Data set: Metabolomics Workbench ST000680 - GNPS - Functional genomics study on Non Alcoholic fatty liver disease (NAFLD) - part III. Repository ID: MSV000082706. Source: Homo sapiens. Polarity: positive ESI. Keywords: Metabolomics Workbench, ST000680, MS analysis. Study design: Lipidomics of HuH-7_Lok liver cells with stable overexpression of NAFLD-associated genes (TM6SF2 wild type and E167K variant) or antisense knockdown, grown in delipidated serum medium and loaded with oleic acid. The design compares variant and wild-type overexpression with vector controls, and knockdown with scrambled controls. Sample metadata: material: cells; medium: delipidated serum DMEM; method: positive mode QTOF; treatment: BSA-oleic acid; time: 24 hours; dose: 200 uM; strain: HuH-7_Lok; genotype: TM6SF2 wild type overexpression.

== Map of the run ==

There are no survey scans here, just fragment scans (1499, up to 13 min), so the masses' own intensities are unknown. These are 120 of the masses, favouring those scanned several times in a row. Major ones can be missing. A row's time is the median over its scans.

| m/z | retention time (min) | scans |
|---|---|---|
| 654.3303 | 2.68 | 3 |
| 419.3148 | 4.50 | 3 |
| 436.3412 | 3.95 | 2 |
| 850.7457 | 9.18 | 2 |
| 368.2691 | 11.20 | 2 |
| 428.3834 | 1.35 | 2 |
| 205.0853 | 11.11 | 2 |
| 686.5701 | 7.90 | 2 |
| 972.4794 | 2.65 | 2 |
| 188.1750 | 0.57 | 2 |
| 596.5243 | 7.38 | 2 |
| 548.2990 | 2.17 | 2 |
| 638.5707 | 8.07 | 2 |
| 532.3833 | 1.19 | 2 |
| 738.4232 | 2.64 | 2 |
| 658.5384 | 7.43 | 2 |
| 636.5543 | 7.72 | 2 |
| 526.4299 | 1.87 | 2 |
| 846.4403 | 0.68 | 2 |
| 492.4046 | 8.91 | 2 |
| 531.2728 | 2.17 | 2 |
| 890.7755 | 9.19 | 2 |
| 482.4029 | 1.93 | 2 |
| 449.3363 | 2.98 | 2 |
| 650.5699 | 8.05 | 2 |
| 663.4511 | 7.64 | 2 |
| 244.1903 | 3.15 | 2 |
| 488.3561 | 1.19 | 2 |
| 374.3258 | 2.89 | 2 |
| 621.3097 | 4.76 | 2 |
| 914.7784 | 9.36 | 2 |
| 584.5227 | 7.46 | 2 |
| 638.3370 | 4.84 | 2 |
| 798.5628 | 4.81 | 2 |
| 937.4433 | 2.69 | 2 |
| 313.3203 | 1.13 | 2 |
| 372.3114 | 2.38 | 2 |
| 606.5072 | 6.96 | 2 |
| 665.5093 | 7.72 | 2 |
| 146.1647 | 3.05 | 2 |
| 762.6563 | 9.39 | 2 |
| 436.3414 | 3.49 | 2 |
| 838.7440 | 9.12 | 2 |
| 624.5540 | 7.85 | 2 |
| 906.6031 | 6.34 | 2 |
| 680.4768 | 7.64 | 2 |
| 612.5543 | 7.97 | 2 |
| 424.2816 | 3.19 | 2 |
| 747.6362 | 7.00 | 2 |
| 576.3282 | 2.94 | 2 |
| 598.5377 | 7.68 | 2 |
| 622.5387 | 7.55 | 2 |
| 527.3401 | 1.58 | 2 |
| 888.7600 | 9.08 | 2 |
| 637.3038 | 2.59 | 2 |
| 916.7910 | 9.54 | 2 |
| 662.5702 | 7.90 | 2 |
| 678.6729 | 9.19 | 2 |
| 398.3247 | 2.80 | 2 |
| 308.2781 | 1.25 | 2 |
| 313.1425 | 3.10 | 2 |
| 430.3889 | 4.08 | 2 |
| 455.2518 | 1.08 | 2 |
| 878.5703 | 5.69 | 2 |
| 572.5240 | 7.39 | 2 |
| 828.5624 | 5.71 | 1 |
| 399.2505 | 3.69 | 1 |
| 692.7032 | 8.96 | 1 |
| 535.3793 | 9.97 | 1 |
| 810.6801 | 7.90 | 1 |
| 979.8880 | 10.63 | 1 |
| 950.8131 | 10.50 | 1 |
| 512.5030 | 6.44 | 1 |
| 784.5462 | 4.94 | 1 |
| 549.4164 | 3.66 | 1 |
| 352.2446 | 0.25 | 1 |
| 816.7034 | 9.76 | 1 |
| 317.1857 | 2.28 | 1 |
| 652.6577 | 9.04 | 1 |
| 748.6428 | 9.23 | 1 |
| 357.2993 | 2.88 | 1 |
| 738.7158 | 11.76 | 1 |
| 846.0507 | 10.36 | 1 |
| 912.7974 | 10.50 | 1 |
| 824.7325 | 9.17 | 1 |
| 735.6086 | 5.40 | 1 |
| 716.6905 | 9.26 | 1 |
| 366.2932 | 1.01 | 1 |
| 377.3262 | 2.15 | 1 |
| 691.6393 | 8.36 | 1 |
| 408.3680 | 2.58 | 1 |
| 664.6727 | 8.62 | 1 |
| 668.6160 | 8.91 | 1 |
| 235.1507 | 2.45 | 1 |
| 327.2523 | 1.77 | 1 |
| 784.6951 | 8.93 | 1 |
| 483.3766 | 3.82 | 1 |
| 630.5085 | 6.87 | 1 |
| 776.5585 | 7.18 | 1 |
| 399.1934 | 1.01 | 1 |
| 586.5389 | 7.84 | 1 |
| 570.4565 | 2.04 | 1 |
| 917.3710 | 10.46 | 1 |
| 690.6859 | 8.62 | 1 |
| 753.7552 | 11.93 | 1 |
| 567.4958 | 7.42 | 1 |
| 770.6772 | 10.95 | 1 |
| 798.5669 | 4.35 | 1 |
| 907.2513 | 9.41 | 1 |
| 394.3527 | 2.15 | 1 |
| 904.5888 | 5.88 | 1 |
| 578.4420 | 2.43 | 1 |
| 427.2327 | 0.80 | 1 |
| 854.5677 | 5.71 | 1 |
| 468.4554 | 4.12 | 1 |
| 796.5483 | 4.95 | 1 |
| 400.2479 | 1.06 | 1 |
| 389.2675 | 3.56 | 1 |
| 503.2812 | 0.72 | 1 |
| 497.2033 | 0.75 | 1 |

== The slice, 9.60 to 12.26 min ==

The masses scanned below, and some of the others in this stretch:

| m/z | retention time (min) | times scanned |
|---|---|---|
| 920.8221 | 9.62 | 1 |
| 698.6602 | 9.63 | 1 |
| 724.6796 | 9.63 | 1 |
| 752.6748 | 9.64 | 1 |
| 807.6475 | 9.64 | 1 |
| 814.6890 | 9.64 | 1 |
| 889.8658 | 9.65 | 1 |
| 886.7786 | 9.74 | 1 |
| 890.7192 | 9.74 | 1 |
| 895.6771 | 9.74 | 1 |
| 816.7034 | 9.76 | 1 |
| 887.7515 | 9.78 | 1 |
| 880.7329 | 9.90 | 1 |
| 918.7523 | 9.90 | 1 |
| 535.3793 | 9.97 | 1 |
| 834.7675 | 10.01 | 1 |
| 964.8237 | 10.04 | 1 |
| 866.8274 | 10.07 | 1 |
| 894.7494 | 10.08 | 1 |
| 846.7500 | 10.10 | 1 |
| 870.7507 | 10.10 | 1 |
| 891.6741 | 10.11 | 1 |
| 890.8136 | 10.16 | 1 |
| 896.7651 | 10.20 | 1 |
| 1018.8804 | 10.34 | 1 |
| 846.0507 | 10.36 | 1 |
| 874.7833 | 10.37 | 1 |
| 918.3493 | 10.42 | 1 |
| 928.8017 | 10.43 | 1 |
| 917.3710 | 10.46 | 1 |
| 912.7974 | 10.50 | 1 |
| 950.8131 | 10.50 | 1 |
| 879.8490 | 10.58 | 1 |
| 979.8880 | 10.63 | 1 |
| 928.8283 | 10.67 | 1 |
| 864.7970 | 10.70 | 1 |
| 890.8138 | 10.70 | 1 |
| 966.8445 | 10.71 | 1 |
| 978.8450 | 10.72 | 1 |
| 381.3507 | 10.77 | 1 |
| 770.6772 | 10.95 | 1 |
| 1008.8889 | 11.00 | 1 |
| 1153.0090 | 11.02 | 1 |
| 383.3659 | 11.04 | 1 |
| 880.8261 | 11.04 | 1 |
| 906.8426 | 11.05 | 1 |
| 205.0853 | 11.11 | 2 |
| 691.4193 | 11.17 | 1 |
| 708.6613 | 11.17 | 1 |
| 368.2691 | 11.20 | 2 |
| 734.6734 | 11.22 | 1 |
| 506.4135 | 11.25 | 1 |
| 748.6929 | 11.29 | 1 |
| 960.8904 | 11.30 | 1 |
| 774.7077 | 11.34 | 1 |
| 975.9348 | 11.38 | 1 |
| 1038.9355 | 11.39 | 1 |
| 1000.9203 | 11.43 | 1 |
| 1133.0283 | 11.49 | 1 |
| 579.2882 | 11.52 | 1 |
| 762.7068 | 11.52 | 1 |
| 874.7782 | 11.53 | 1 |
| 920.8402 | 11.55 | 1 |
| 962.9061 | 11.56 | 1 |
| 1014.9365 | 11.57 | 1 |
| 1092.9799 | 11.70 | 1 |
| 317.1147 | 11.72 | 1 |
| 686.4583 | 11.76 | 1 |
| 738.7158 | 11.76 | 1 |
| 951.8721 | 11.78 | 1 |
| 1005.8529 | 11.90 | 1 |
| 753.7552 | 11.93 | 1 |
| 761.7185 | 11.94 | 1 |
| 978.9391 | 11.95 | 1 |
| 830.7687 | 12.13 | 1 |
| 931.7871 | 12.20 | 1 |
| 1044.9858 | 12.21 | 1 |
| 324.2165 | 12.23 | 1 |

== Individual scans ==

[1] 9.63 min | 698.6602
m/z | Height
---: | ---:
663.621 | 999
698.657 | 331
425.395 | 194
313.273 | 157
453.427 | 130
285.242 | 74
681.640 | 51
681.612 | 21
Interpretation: Ion formula C43H88NO5+; adduct and structure open.

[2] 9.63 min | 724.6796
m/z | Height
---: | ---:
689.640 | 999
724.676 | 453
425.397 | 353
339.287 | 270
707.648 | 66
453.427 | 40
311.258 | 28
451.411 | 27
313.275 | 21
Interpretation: Level 3: DG 18:1_24:0 | C45H86O5 | [M+NH4]+.
Peaks:
339.287 C21H39O3+
425.397 C27H53O3+
689.640 C45H85O4+ loss of H2O + NH3
724.676 precursor

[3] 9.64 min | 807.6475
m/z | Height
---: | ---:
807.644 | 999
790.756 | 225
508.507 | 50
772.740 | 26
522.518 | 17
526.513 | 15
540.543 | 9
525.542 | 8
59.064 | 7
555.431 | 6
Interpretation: Tentative composition C50H88NaO6+. Another ion of the same compound would help confirm this.

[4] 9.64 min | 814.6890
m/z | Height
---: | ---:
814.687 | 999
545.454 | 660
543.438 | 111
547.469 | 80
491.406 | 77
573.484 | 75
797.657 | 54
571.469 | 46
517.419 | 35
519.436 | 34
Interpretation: Lipid: TG 48:5 (C51H88O6, [M+NH4]+).
Peaks:
491.406 C31H55O4+
519.436 C33H59O4+
543.438 C35H59O4+
545.454 C35H61O4+
547.469 C35H63O4+
571.469 C37H63O4+
573.484 C37H65O4+
814.687 precursor

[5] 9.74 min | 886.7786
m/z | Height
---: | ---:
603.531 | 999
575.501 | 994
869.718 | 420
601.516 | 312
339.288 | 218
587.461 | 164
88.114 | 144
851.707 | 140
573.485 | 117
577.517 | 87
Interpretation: Ion formula C56H104NO6+; adduct and structure open. Estimated probability 0.98.
Peaks:
339.288 C21H39O3+
573.485 C37H65O4+
575.501 C37H67O4+
577.517 C37H69O4+
601.516 C39H69O4+
603.531 C39H71O4+

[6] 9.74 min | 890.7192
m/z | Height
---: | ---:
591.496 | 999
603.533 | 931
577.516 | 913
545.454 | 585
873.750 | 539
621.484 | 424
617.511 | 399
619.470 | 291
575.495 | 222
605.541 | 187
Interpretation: [M+NH4]+ of TG 54:9, C57H92O6 (rule-based lipid annotation).
Peaks:
545.454 C35H61O4+
577.516 C37H69O4+
591.496 C37H67O5+
603.533 C39H71O4+
605.541 C38H71NO4+•
617.511 C39H69O5+
619.470 C41H63O4+
621.484 C41H65O4+

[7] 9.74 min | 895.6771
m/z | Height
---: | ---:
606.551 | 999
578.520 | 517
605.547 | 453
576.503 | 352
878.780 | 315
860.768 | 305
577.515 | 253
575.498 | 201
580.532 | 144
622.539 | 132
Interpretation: Elutes with scan 6, and together they fit one molecule, C57H92O6, as [M+NH4]+ there and [M+Na]+ here. So this ion is probably C57H92NaO6+.
Peaks:
575.498 C35H68NaO4+

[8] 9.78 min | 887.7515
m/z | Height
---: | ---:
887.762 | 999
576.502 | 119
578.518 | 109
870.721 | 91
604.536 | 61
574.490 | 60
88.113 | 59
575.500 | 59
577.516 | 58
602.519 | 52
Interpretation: Tentative composition C55H100NO7+. The selected precursor is its M+1 isotope peak. Estimated probability 0.74.

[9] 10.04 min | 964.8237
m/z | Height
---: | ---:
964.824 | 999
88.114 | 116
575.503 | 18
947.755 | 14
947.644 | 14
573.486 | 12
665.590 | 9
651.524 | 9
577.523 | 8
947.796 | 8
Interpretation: Tentative composition C62H110NO6+.

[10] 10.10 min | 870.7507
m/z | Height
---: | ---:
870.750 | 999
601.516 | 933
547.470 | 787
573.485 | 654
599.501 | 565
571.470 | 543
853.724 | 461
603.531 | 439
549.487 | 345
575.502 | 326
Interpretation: triacylglycerol; TG 52:5; C55H96O6; [M+NH4]+.
Peaks:
547.470 C35H63O4+
549.487 C35H65O4+
571.470 C37H63O4+
573.485 C37H65O4+
575.502 C37H67O4+
599.501 C39H67O4+
601.516 C39H69O4+
603.531 C39H71O4+
853.724 C55H97O6+ loss of NH3
870.750 precursor

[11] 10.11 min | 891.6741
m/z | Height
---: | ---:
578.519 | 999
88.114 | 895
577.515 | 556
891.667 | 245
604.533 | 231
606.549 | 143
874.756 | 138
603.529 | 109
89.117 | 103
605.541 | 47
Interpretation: Elutes with scan 10, and the two masses fit one molecule, C55H96O6, as [M+NH4]+ there and [M+K]+ here. That would make the ion C55H96KO6+.
Peaks:
578.519 C39H71K+•
603.529 C41H72K+
604.533 C41H73K+•
605.541 C41H74K+
606.549 C41H75K+•

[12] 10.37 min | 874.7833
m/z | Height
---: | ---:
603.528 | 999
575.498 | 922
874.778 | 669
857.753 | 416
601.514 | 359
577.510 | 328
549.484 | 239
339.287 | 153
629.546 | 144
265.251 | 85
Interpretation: Ion formula C55H104NO6+; adduct and structure open. Another ion of the same compound would help confirm this.

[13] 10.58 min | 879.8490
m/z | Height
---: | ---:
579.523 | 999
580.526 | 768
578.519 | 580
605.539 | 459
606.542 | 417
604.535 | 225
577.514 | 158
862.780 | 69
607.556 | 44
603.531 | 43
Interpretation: Tentative composition C56H112NO5+. The selected precursor is its M+1 isotope peak.

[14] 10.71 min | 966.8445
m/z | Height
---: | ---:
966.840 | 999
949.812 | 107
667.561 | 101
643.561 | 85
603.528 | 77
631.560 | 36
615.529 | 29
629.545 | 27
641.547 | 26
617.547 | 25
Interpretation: Ion formula C62H112NO6+; adduct and structure open. Estimated probability 0.98.
Peaks:
617.547 C40H73O4+
629.545 C41H73O4+
641.547 C42H73O4+
643.561 C42H75O4+
667.561 C44H75O4+
966.840 precursor

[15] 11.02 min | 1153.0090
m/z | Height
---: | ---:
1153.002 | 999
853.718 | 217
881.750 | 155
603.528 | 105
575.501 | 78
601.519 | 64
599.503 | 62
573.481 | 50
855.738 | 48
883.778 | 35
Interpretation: Ion formula C73H134NO8+; adduct and structure open. Estimated probability 0.98. Likely class: Glycerolipids.
Peaks:
853.718 C54H95NO6+•
855.738 C55H99O6+
881.750 C56H99NO6+•
883.778 C57H103O6+
1153.002 precursor

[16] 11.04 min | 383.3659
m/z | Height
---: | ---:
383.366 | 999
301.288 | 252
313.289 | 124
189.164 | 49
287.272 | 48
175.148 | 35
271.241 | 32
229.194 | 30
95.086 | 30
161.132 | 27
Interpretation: Ion formula C28H47+; adduct and structure open. Estimated probability 0.95. Likely class: Steroids and steroid derivatives.
Peaks:
95.086 C7H11+
161.132 C12H17+
175.148 C13H19+
189.164 C14H21+
229.194 C17H25+
271.241 C20H31+
287.272 C21H35+ loss of C7H12
301.288 C22H37+ loss of C6H10
313.289 C23H37+ loss of C5H10
383.366 precursor

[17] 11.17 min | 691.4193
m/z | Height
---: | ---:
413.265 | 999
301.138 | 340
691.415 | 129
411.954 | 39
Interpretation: Tentative composition C40H60NaO8+. This scan alone may not settle the call. Estimated probability 0.67.

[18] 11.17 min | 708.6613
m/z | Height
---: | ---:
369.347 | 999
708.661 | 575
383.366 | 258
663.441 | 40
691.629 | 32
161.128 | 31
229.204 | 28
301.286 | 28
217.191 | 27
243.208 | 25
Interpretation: Lipid: CE 21:2 (C48H82O2, [M+NH4]+).
Peaks:
383.366 C28H47+
708.661 precursor

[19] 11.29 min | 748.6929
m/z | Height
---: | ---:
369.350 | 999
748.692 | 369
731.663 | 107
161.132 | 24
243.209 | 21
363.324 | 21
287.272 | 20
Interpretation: Fragments are those of a cholesteryl ester. Mass fits CE 24:3, C51H86O2, as [M+NH4]+.
Peaks:
369.350 C27H45+
748.692 precursor

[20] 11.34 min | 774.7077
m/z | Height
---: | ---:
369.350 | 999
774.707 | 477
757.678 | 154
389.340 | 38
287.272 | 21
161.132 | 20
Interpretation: Tentatively the lipid CE 26:4 (C53H88O2, [M+NH4]+). Estimated probability 0.65.
Peaks:
369.350 C27H45+
774.707 precursor

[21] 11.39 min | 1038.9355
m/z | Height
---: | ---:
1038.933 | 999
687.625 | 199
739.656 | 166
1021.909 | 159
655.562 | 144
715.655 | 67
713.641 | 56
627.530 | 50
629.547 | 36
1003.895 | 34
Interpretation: Likely formula C67H120O6 ([M+NH4]+, ion C67H124NO6+). Estimated probability 0.92. Likely class: Glycerolipids.
Peaks:
627.530 C41H71O4+
629.547 C41H73O4+
655.562 C43H75O4+
687.625 C45H83O4+
713.641 C47H85O4+
715.655 C47H87O4+
739.656 C49H87O4+
1021.909 C67H121O6+ loss of NH3
1038.933 precursor

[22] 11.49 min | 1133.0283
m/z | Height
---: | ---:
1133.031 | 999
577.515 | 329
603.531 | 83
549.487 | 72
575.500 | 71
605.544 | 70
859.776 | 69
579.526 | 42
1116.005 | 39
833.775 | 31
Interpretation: Ion formula C71H138NO8+; adduct and structure open.

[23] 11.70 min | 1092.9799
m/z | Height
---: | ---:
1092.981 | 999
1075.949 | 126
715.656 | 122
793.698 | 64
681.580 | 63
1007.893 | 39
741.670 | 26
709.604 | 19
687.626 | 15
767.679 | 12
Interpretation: Ion formula C71H130NO6+; adduct and structure open. Estimated probability 0.97. Likely class: Glycerolipids.
Peaks:
681.580 C45H77O4+
687.626 C45H83O4+
709.604 C46H79NO4+•
715.656 C47H87O4+
741.670 C49H89O4+
793.698 C52H91NO4+•
1007.893 C66H119O6+ loss of C5H11N
1092.981 precursor

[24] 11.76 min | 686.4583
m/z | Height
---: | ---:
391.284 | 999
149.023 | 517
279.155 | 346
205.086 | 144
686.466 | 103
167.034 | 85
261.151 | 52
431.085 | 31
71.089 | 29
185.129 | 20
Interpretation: Tentative composition C40H64NO8+. Another ion of the same compound would help confirm this. Estimated probability 0.77.
Peaks:
149.023 C8H5O3+
167.034 C8H7O4+
205.086 C12H13O3+
391.284 C24H39O4+
686.466 precursor

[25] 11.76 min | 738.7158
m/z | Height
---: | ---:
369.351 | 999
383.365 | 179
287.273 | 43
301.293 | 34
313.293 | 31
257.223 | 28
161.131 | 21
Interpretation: Tentatively the lipid CE 23:1 (C50H88O2, [M+NH4]+). Estimated probability 0.53.
Peaks:
287.273 C21H35+
369.351 C27H45+
383.365 C28H47+

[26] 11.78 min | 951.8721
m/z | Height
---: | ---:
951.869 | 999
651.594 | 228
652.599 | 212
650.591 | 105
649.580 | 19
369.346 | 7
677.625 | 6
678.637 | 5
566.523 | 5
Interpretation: Tentative composition C61H116NaO5+.
Peaks:
649.580 C41H77O5+
951.869 precursor

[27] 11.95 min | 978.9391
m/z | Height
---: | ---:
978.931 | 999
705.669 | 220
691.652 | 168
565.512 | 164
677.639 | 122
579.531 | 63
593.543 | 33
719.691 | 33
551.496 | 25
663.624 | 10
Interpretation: The ion is best explained as C62H124NO6+.
Peaks:
579.531 C37H71O4+
663.624 C43H83O4+
677.639 C44H85O4+
719.691 C47H91O4+
978.931 precursor

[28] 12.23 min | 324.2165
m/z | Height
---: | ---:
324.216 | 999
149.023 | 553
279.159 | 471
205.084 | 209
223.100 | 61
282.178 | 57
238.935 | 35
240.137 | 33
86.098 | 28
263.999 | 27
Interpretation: Tentative composition C18H30NO4+. The call may need more than this one scan. Estimated probability 0.59.
Peaks:
149.023 C8H5O3+
240.137 C16H18NO+
279.159 C16H23O4+ loss of C2H7N
324.216 precursor
Structure candidates for C18H26O4 [M+NH4]+, most likely first:
Dipentyl phthalate, CCCCCOC(=O)c1ccccc1C(=O)OCCCCC (0.21)
other (0.79)

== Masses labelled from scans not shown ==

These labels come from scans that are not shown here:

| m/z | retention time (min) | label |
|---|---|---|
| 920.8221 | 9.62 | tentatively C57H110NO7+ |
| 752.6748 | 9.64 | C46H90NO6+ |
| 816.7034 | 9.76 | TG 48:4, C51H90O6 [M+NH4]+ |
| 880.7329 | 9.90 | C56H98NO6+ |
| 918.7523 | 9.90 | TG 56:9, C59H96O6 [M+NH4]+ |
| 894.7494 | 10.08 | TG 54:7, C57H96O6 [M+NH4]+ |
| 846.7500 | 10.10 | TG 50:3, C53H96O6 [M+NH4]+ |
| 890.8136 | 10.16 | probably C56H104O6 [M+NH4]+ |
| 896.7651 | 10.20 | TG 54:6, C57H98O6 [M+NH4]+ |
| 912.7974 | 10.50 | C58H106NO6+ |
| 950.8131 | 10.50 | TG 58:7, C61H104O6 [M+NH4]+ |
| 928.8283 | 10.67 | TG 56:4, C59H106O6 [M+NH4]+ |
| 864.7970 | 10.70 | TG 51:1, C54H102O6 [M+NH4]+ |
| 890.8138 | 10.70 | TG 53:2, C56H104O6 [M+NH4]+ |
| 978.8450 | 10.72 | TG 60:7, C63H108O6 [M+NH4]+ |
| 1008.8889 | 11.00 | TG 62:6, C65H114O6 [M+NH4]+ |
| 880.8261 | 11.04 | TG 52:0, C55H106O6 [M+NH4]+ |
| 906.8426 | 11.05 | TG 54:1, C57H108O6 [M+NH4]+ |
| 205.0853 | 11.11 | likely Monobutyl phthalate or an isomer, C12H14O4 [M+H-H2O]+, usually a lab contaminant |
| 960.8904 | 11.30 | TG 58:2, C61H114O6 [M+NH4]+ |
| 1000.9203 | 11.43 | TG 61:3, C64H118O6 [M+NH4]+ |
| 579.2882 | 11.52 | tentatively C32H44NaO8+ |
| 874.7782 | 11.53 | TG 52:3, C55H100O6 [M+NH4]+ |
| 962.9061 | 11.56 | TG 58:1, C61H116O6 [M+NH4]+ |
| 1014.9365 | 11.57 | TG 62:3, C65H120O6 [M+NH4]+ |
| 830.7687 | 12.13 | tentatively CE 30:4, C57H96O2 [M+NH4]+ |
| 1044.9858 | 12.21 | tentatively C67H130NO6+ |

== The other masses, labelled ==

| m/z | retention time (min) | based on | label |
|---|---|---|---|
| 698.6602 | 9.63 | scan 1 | probably C43H88NO5+ |
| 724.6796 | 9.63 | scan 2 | DG 18:1_24:0, C45H86O5 [M+NH4]+ |
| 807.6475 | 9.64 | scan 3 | tentatively C50H88NaO6+ |
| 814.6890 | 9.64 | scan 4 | TG 48:5, C51H88O6 [M+NH4]+ |
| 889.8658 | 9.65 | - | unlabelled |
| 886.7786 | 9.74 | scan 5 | C56H104NO6+ |
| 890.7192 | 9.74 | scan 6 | TG 54:9, C57H92O6 [M+NH4]+ |
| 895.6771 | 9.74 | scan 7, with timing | probably [M+Na]+ of the molecule that gives 890.7192 (TG 54:9) |
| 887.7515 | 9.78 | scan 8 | perhaps an isotope peak of C55H100NO7+ |
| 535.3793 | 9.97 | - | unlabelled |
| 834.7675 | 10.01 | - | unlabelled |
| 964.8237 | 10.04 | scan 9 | tentatively C62H110NO6+ |
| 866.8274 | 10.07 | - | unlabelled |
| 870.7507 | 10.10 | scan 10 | TG 52:5, C55H96O6 [M+NH4]+ |
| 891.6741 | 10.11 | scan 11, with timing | probably [M+K]+ of the molecule that gives 870.7507 (TG 52:5) |
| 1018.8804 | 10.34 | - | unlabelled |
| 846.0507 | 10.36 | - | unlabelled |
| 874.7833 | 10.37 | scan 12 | probably C55H104NO6+ |
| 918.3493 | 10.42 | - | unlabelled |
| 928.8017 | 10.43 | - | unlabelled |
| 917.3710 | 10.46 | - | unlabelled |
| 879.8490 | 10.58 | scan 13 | perhaps an isotope peak of C56H112NO5+ |
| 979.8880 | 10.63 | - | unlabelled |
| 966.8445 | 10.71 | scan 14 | C62H112NO6+ |
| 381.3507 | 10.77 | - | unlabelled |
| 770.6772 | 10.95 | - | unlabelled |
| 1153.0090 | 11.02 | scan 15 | C73H134NO8+ |
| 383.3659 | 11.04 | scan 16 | C28H47+ |
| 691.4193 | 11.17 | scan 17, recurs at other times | tentatively C40H60NaO8+ (perhaps background, or a peak's tail) |
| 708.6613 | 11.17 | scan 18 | CE 21:2, C48H82O2 [M+NH4]+ |
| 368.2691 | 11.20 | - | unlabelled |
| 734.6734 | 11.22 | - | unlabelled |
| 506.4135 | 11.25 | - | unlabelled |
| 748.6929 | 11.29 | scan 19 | CE 24:3, C51H86O2 [M+NH4]+ |
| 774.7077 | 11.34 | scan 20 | tentatively CE 26:4, C53H88O2 [M+NH4]+ |
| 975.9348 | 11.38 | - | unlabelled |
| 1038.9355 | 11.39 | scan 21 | probably C67H120O6 [M+NH4]+ |
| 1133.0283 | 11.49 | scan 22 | probably C71H138NO8+ |
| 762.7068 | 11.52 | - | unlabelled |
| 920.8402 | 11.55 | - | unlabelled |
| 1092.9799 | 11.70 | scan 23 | C71H130NO6+ |
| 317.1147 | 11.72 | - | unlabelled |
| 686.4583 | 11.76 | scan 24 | tentatively C40H64NO8+ |
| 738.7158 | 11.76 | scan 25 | tentatively CE 23:1, C50H88O2 [M+NH4]+ |
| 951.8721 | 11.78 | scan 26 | tentatively C61H116NaO5+ |
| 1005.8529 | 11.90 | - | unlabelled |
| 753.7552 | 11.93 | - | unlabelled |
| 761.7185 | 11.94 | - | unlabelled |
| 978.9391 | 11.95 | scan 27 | C62H124NO6+ |
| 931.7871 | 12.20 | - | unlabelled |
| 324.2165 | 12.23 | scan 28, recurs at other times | tentatively C18H30NO4+ (perhaps background, or a peak's tail) |

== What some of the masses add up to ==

- At 9.74 min, 2 masses probably come from one molecule, TG 54:9 (C57H92O6): 890.7192 [M+NH4]+ and 895.6771 [M+Na]+.
- At 10.10 min, 2 masses probably come from one molecule, TG 52:5 (C55H96O6): 870.7507 [M+NH4]+ and 891.6741 [M+K]+.